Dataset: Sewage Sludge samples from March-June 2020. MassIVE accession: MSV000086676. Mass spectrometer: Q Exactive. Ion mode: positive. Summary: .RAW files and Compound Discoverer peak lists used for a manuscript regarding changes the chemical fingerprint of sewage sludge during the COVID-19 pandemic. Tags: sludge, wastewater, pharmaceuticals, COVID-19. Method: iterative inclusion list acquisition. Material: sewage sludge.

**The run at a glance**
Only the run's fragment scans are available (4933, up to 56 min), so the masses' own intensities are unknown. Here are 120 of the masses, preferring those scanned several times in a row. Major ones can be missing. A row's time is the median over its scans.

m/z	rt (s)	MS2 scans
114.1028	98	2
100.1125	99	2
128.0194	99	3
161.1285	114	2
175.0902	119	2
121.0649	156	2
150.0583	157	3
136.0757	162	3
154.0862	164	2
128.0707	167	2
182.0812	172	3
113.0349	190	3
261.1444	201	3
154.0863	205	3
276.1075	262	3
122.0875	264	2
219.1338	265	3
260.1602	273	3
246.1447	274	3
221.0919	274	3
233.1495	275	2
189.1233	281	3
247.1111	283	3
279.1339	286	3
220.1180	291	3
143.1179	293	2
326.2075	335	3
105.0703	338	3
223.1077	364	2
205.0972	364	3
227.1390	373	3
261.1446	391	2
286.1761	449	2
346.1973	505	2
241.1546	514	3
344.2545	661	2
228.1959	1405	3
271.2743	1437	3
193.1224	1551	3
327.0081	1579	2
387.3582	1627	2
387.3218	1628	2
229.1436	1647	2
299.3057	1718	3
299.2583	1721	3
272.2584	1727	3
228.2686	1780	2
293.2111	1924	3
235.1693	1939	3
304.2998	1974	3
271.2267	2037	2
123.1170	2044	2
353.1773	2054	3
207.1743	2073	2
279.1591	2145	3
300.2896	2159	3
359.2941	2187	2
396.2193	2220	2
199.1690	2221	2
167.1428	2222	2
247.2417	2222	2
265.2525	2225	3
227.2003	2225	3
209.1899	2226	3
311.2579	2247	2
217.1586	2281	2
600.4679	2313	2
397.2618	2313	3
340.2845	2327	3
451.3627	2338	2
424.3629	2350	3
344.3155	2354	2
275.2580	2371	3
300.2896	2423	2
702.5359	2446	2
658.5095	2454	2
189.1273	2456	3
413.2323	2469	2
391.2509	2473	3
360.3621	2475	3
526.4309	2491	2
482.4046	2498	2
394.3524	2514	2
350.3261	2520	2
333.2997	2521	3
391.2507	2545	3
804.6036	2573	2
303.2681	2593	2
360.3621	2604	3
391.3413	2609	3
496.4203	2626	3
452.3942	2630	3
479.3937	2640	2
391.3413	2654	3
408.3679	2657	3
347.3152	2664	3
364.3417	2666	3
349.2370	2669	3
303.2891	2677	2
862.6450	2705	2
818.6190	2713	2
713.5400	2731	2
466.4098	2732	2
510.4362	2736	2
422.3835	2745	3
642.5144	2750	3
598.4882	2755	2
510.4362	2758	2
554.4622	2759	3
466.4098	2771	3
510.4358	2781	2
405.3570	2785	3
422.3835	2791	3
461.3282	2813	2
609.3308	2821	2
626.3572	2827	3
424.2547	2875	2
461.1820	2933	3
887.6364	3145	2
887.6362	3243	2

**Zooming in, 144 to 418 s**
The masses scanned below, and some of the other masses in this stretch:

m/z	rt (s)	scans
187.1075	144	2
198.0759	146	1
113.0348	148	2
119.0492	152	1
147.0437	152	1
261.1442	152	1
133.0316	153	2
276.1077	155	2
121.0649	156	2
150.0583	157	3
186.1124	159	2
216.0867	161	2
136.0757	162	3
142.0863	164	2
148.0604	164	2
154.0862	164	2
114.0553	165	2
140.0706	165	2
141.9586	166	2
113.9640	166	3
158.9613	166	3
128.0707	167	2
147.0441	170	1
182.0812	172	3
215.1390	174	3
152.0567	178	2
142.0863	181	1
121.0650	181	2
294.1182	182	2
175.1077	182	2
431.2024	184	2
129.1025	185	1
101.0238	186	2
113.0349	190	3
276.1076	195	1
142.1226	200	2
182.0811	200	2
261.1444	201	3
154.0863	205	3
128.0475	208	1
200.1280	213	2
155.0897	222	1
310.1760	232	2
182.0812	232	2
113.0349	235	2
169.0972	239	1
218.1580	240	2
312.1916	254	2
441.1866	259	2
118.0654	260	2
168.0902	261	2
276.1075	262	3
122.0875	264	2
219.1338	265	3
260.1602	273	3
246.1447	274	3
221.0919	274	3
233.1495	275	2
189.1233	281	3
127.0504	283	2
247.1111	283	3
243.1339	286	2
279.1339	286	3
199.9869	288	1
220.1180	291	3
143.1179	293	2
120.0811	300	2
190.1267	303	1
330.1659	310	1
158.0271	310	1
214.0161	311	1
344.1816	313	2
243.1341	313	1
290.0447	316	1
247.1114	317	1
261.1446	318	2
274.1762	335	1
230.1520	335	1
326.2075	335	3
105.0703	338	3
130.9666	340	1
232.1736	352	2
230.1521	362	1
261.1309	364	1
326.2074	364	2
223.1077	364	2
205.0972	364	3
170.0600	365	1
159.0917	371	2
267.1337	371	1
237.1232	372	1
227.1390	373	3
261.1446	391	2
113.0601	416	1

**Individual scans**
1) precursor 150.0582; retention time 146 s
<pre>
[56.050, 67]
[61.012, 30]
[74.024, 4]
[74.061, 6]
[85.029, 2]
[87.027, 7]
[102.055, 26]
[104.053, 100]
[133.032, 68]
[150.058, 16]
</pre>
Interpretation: C5H11NO2S, seen as [M+H]+. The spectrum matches Methionine, CSCCC(N)C(=O)O (MSI level 2).
Assigned peaks: 56.050 C3H6N+ (C2H6O2S lost); 61.012 C2H5S+ (C3H7NO2 lost); 74.024 C2H4NO2+ (C3H8S lost); 74.061 C3H8NO+ (C2H4OS lost); 85.029 C4H5O2+; 87.027 C4H7S+ (CH5NO2 lost); 102.055 C4H8NO2+ (CH4S lost); 104.053 C4H10NS+ (CH2O2 lost); 133.032 C5H9O2S+ (NH3 lost); 150.058 C5H12NO2S+ (precursor)

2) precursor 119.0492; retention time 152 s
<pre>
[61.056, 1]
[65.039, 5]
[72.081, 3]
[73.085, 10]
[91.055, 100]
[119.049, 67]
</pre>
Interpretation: Composition C8H7O+; not identified further.
Assigned peaks: 65.039 C5H5+ (C3H2O lost); 91.055 C7H7+ (CO lost); 119.049 C8H7O+ (precursor)

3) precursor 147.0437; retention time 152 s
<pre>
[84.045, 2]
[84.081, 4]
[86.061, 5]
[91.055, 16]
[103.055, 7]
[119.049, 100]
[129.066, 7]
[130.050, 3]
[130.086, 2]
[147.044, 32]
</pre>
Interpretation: Composition C9H7O2+; not identified further.
Assigned peaks: 91.055 C7H7+ (C2O2 lost); 103.055 C8H7+ (CO2 lost); 119.049 C8H7O+ (CO lost); 147.044 C9H7O2+ (precursor)

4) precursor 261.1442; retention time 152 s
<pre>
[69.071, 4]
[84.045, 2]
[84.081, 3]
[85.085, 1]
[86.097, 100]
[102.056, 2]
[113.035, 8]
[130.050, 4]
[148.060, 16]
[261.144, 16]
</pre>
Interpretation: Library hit: Leu-Glu; C11H20N2O5; [M+H]+; O=C(O)CCC(NC(=O)C(N)CC(C)C)C(=O)O. Alternative with the same formula: Isoleucylglutamate (CCC(C)C(N)C(=O)NC(CCC(=O)O)C(=O)O). Class: Carboxylic acids and derivatives.
Assigned peaks: 69.071 C5H9+; 84.045 C4H6NO+; 84.081 C5H10N+; 86.097 C5H12N+; 102.056 C4H8NO2+; 130.050 C5H8NO3+; 148.060 C5H10NO4+; 261.144 C11H21N2O5+ (precursor)

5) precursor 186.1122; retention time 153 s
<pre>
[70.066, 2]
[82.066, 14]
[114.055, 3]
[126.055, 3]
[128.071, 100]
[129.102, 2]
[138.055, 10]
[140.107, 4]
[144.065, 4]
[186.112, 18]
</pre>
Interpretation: Composition C9H16NO3+; not identified further. Likely class: Carboxylic acids and derivatives.
Assigned peaks: 82.066 C5H8N+; 128.071 C6H10NO2+ (C3H6O lost); 138.055 C7H8NO2+; 186.112 C9H16NO3+ (precursor)

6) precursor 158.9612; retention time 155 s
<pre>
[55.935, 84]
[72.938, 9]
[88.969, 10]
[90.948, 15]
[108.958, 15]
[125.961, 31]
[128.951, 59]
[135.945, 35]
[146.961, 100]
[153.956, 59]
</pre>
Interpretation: Reads as inorganic or metal-containing ion.

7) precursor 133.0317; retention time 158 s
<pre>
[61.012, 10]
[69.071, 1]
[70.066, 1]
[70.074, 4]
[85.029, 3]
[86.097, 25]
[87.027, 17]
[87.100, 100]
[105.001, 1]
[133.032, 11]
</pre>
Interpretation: This mass peaks at the same time as that of scan 1, and the two masses fit one molecule, C5H11NO2S, as [M+H]+ there and [M+H-NH3]+ here. Without that clue: Mass differences fit CH2O2 to 87.027. No formula scored well. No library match.

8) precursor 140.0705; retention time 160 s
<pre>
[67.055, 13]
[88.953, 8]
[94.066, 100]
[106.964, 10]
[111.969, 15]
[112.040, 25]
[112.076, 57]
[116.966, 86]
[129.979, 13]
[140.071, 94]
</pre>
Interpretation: Composition C7H10NO2+; not identified further.
Assigned peaks: 67.055 C5H7+ (C2H3NO2 lost); 94.066 C6H8N+ (CH2O2 lost); 112.040 C5H6NO2+ (C2H4 lost); 112.076 C6H10NO+ (CO lost); 140.071 C7H10NO2+ (precursor)

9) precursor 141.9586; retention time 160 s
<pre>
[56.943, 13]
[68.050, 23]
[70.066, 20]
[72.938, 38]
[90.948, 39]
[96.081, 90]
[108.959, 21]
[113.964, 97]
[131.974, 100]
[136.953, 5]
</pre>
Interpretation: Reads as inorganic or metal-containing ion.

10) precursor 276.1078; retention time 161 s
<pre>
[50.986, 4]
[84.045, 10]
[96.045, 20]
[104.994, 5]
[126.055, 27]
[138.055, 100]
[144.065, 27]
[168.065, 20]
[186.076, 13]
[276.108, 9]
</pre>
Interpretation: [M+H-H2O]+ of C11H19NO8; probably N-Acetylmuramic Acid, CC(=O)NC1C(O)OC(CO)C(O)C1OC(C)C(=O)O or a near isomer. Likely class: Organooxygen compounds.
Assigned peaks: 84.045 C4H6NO+; 96.045 C5H6NO+; 126.055 C6H8NO2+; 138.055 C7H8NO2+; 144.065 C6H10NO3+; 168.065 C8H10NO3+; 186.076 C8H12NO4+ (C3H6O3 lost); 276.108 C11H18NO7+ (precursor)
Possible structures (probability): N-Acetylmuramic Acid, CC(=O)NC1C(O)OC(CO)C(O)C1OC(C)C(=O)O as [M+H-H2O]+: 46%; CC(O)=NC1C2OCC(O2)C(O)C1OC(C)C(=O)O as [M+H]+: 13%; other: 41%

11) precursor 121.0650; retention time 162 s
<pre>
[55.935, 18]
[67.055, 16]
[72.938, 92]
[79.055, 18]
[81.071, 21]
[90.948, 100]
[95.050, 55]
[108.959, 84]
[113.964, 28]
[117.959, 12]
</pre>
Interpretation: Composition C8H9O+; not identified further. This scan alone may not settle the call. Much of the strong signal is not assigned to this ion.

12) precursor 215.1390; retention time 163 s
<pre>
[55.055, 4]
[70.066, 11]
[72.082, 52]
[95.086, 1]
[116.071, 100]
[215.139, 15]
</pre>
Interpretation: [M+H]+ of C10H18N2O3; probably Valylproline, CC(C)C(N)C(=O)N1CCCC1C(=O)O or a near isomer. Likely class: Carboxylic acids and derivatives.
Assigned peaks: 70.066 C4H8N+; 72.082 C4H10N+; 116.071 C5H10NO2+ (C5H9NO lost); 215.139 C10H19N2O3+ (precursor)

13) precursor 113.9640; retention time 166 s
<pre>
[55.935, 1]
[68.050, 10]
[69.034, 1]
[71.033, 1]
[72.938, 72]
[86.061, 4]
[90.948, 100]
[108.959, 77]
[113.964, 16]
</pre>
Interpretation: Reads as iron adduct ion (FeC2H4NO+).

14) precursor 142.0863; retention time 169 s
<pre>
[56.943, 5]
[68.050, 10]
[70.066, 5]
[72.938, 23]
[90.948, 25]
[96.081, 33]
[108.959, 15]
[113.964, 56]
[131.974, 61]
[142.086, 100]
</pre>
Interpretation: Tentative composition C7H12NO2+. Much of the strong signal is not assigned to this ion.

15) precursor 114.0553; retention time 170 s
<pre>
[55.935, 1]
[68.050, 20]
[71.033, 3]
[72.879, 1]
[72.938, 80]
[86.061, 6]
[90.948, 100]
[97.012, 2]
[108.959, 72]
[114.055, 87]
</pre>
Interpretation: Tentative composition C5H8NO2+. Much of the strong signal is not assigned to this ion.

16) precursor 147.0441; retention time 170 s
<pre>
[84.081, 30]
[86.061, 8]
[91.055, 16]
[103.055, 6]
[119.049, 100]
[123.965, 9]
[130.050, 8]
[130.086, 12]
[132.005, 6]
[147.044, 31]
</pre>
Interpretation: Mass differences fit CO to 119.049. Low-mass fragments fit 103.055 C8H7+, 91.055 C7H7+, 84.081 C5H10N+. No formula scored well. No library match.

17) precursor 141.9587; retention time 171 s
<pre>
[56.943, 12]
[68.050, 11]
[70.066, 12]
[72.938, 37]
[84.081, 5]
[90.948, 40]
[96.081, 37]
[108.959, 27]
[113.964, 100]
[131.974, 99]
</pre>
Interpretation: Reads as inorganic or metal-containing ion.

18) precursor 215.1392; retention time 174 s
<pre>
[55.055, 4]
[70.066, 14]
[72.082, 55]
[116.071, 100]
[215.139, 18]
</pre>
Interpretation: [M+H]+ of C10H18N2O3; probably Valylproline, CC(C)C(N)C(=O)N1CCCC1C(=O)O or a near isomer. Likely class: Carboxylic acids and derivatives.
Assigned peaks: 70.066 C4H8N+; 72.082 C4H10N+; 116.071 C5H10NO2+ (C5H9NO lost); 215.139 C10H19N2O3+ (precursor)

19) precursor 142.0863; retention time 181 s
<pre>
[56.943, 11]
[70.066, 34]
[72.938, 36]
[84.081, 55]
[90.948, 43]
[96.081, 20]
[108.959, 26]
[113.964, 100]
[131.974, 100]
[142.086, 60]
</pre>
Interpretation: Tentative composition C7H12NO2+. Much of the strong signal is not assigned to this ion.

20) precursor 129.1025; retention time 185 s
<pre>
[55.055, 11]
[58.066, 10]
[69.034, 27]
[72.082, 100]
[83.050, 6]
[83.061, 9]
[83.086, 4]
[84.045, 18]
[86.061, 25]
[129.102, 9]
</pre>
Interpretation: Composition C6H13N2O+; not identified further. Likely class: Carboxylic acids and derivatives. May be an in-source fragment.
Assigned peaks: 55.055 C4H7+ (C2H6N2O lost); 58.066 C3H8N+ (C3H5NO lost); 69.034 C4H5O+ (C2H8N2 lost); 72.082 C4H10N+ (C2H3NO lost); 83.050 C5H7O+ (CH6N2 lost); 83.061 C4H7N2+ (C2H6O lost); 84.045 C4H6NO+ (C2H7N lost); 86.061 C4H8NO+ (C2H5N lost); 129.102 C6H13N2O+ (precursor)

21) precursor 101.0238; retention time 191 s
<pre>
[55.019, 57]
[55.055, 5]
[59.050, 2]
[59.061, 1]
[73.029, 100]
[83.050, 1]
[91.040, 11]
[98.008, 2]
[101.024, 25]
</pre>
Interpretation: Composition C4H5O3+; not identified further.
Assigned peaks: 55.019 C3H3O+ (CH2O2 lost); 73.029 C3H5O2+ (CO lost); 101.024 C4H5O3+ (precursor)

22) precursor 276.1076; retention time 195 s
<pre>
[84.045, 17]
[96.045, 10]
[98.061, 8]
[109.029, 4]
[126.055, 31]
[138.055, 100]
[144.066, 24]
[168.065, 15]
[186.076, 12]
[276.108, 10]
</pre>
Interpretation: Composition C11H18NO7+; not identified further. Likely class: Organooxygen compounds.
Assigned peaks: 84.045 C4H6NO+; 96.045 C5H6NO+; 98.061 C5H8NO+; 126.055 C6H8NO2+; 138.055 C7H8NO2+; 144.066 C6H10NO3+; 168.065 C8H10NO3+; 186.076 C8H12NO4+ (C3H6O3 lost); 276.108 C11H18NO7+ (precursor)

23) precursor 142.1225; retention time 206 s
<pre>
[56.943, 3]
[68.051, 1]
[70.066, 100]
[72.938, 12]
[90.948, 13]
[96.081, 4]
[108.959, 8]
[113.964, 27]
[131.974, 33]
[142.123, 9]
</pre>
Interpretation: Composition C8H16NO+; not identified further.
Assigned peaks: 70.066 C4H8N+ (C4H8O lost); 142.123 C8H16NO+ (precursor)

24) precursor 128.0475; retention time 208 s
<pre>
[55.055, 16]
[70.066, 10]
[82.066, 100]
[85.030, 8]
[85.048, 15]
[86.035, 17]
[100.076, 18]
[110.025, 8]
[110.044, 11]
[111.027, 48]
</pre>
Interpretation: No formula scored well. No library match.

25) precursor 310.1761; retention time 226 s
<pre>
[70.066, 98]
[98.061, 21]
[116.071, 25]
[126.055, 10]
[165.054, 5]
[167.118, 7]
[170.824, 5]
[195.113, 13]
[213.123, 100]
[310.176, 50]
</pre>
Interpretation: Composition C15H24N3O4+; not identified further. Likely class: Polypeptides.
Assigned peaks: 70.066 C4H8N+; 98.061 C5H8NO+; 116.071 C5H10NO2+; 126.055 C6H8NO2+; 167.118 C9H15N2O+; 195.113 C10H15N2O2+; 310.176 C15H24N3O4+ (precursor)

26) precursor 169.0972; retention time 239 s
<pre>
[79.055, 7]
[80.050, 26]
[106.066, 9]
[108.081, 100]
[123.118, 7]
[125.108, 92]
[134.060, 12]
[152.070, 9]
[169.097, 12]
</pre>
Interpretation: Composition C8H13N2O2+; not identified further.
Assigned peaks: 79.055 C6H7+ (C2H6N2O2 lost); 80.050 C5H6N+ (C3H7NO2 lost); 106.066 C7H8N+ (CH5NO2 lost); 108.081 C7H10N+ (CH3NO2 lost); 125.108 C7H13N2+ (CO2 lost); 134.060 C8H8NO+ (H2O + NH3 lost); 169.097 C8H13N2O2+ (precursor)

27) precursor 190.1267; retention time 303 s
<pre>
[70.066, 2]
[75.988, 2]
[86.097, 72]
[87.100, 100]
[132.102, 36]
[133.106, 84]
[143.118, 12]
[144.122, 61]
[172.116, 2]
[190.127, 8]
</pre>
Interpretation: Composition C8H17N2O3+; not identified further. The selected precursor is its M+1 isotope peak.

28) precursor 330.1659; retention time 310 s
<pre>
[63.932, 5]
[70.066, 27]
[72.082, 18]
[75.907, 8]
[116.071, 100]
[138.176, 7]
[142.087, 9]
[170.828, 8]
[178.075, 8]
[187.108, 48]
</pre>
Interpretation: Tentatively Asp-Val-Pro, CC(C)C(NC(=O)C(N)CC(=O)O)C(=O)N1CCCC1C(=O)O or a related isomer (C14H23N3O6, [M+H]+). Likely class: Carboxylic acids and derivatives.
Assigned peaks: 70.066 C4H8N+; 72.082 C4H10N+; 116.071 C5H10NO2+; 142.087 C7H12NO2+; 187.108 C8H15N2O3+

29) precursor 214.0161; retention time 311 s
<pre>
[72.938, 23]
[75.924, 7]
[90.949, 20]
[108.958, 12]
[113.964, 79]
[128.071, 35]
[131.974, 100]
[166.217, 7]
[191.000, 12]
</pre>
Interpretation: Reads as inorganic or metal-containing ion.

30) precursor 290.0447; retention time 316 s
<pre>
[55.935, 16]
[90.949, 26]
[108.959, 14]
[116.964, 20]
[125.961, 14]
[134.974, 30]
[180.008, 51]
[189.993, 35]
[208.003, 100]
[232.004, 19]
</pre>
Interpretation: Reads as iron adduct ion (FeC10H18O6+).

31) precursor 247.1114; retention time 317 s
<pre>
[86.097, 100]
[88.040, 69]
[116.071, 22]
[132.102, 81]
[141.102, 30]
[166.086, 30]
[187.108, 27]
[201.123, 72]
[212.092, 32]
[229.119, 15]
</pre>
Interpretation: Tentatively Methionylproline, CSCCC(N)C(=O)N1CCCC1C(=O)O or a related isomer (C10H18N2O3S, [M+H]+). This scan alone may not settle the call.
Assigned peaks: 86.097 C5H12N+; 88.040 C3H6NO2+; 116.071 C5H10NO2+; 132.102 C6H14NO2+; 141.102 C7H13N2O+; 166.086 C9H12NO2+; 187.108 C8H15N2O3+ (C2H4S lost); 201.123 C9H17N2O3+ (CH2S lost)

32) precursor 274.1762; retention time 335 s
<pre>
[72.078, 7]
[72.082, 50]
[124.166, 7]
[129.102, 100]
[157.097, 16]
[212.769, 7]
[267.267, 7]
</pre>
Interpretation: C12H24N3O4+; most likely C12H23N3O4 as [M+H]+. No structure assigned. This scan alone may not settle the call.
Assigned peaks: 72.082 C4H10N+; 129.102 C6H13N2O+; 157.097 C7H13N2O2+
Possible structures for C12H23N3O4 [M+H]+ (probability): Val-Gly-Val, CC(C)C(N)C(=O)NCC(=O)NC(C(=O)O)C(C)C: 45%; other: 55%

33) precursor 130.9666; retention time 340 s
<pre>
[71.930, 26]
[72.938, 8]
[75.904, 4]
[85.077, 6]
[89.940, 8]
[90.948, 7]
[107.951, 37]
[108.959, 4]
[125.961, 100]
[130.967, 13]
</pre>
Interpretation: Reads as inorganic or metal-containing ion.

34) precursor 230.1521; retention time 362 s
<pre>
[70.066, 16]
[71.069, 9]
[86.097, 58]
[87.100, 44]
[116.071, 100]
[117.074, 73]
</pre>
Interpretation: Low-mass fragments fit 116.071 C5H10NO2+, 86.097 C5H12N+. No formula scored well. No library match.

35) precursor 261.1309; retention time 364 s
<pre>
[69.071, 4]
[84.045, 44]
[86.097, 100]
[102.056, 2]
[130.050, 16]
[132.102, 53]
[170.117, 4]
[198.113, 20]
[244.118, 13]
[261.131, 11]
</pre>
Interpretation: Low-mass fragments fit 132.102 C6H14NO2+, 86.097 C5H12N+, 84.045 C4H6NO+. No formula scored well. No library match.

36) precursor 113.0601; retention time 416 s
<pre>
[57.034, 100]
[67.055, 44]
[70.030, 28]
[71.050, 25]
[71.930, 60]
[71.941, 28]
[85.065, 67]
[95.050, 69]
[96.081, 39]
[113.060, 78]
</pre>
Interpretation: Composition C6H9O2+; not identified further. This scan alone may not settle the call.
Assigned peaks: 57.034 C3H5O+ (C3H4O lost); 67.055 C5H7+ (CH2O2 lost); 71.050 C4H7O+ (C2H2O lost); 85.065 C5H9O+ (CO lost); 95.050 C6H7O+ (H2O lost); 113.060 C6H9O2+ (precursor)

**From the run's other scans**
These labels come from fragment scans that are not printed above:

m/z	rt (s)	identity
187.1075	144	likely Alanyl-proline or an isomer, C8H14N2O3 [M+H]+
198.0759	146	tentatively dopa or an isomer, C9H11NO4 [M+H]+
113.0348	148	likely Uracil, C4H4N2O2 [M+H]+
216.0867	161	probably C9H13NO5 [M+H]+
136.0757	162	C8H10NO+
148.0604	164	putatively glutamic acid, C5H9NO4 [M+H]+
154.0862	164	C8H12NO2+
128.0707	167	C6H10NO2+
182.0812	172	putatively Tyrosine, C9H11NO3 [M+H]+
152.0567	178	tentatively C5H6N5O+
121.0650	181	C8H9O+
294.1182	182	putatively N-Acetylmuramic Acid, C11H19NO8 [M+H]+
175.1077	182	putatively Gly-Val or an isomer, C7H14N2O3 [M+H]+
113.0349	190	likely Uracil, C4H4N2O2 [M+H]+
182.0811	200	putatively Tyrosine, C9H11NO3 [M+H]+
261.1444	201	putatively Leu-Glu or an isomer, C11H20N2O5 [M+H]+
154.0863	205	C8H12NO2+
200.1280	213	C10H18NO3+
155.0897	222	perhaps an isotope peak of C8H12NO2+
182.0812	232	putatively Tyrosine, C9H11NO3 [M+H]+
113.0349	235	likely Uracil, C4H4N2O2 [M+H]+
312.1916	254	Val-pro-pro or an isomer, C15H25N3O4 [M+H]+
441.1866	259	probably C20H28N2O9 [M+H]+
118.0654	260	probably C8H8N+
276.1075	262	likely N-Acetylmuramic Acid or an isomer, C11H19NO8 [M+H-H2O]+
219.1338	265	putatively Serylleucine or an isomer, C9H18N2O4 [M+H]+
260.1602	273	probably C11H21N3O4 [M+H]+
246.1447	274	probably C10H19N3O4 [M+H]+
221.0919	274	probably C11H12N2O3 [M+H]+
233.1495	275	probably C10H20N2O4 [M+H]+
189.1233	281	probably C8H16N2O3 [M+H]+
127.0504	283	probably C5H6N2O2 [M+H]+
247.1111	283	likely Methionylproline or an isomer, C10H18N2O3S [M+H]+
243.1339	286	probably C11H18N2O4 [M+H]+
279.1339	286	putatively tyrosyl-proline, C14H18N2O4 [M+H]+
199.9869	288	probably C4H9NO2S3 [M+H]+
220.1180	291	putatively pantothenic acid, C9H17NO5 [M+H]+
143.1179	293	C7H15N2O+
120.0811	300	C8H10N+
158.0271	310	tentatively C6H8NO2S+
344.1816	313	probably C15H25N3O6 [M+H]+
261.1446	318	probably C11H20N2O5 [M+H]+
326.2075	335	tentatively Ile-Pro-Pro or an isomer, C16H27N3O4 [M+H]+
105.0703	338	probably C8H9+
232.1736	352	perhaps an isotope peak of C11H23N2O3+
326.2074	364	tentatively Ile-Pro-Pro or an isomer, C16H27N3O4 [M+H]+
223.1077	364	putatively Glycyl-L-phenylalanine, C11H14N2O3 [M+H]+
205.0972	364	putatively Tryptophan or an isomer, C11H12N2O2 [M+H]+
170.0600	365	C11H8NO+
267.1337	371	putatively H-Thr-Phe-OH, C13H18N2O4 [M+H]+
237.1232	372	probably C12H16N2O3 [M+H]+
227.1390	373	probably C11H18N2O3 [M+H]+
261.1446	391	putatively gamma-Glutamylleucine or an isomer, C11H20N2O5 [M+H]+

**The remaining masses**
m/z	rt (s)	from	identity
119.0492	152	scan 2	C8H7O+
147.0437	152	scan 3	C9H7O2+
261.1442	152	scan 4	putatively Leu-Glu or an isomer, C11H20N2O5 [M+H]+
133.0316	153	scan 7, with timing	probably [M+H-NH3]+ of the molecule that gives 150.0583 (putatively Methionine)
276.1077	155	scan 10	likely N-Acetylmuramic Acid or an isomer, C11H19NO8 [M+H-H2O]+
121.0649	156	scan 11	probably C8H9O+ (the spectrum may be mixed)
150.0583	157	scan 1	putatively Methionine, C5H11NO2S [M+H]+
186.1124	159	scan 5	C9H16NO3+
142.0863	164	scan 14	tentatively C7H12NO2+ (the spectrum may be mixed)
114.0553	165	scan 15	tentatively C5H8NO2+ (the spectrum may be mixed)
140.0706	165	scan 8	C7H10NO2+
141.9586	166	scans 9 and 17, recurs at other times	probably an inorganic or metal-containing ion (perhaps background, or a peak's tail)
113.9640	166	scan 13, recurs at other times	probably an iron adduct ion (perhaps background, or a peak's tail)
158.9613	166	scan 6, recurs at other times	probably an inorganic or metal-containing ion (perhaps background, or a peak's tail)
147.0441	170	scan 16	unassigned
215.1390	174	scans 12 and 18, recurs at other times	likely Valylproline or an isomer, C10H18N2O3 [M+H]+ (perhaps background, or a peak's tail)
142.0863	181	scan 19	tentatively C7H12NO2+ (the spectrum may be mixed)
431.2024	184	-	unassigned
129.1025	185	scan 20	C6H13N2O+
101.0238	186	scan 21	C4H5O3+
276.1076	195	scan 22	C11H18NO7+
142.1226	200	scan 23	C8H16NO+
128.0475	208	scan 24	unassigned
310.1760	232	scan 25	C15H24N3O4+
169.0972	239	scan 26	C8H13N2O2+
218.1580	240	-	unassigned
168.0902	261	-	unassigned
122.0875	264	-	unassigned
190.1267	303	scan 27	perhaps an isotope peak of C8H17N2O3+
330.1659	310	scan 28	tentatively Asp-Val-Pro or an isomer, C14H23N3O6 [M+H]+
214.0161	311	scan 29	probably an inorganic or metal-containing ion
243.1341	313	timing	probably [M+H-H2O]+ of the molecule that gives 261.1446 (C11H20N2O5)
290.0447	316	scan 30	probably an iron adduct ion
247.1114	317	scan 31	tentatively Methionylproline or an isomer, C10H18N2O3S [M+H]+
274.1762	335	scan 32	probably C12H23N3O4 [M+H]+
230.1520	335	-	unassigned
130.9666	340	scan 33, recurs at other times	probably an inorganic or metal-containing ion (perhaps background, or a peak's tail)
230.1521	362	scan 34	unassigned
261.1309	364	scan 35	unassigned
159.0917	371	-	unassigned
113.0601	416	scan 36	probably C6H9O2+

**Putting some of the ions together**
- At 157 s, 2 masses probably come from one molecule, putatively Methionine (C5H11NO2S): 150.0583 [M+H]+ and 133.0316 [M+H-NH3]+.
- At 318 s, 2 masses probably come from one molecule, C11H20N2O5: 261.1446 [M+H]+ and 243.1341 [M+H-H2O]+.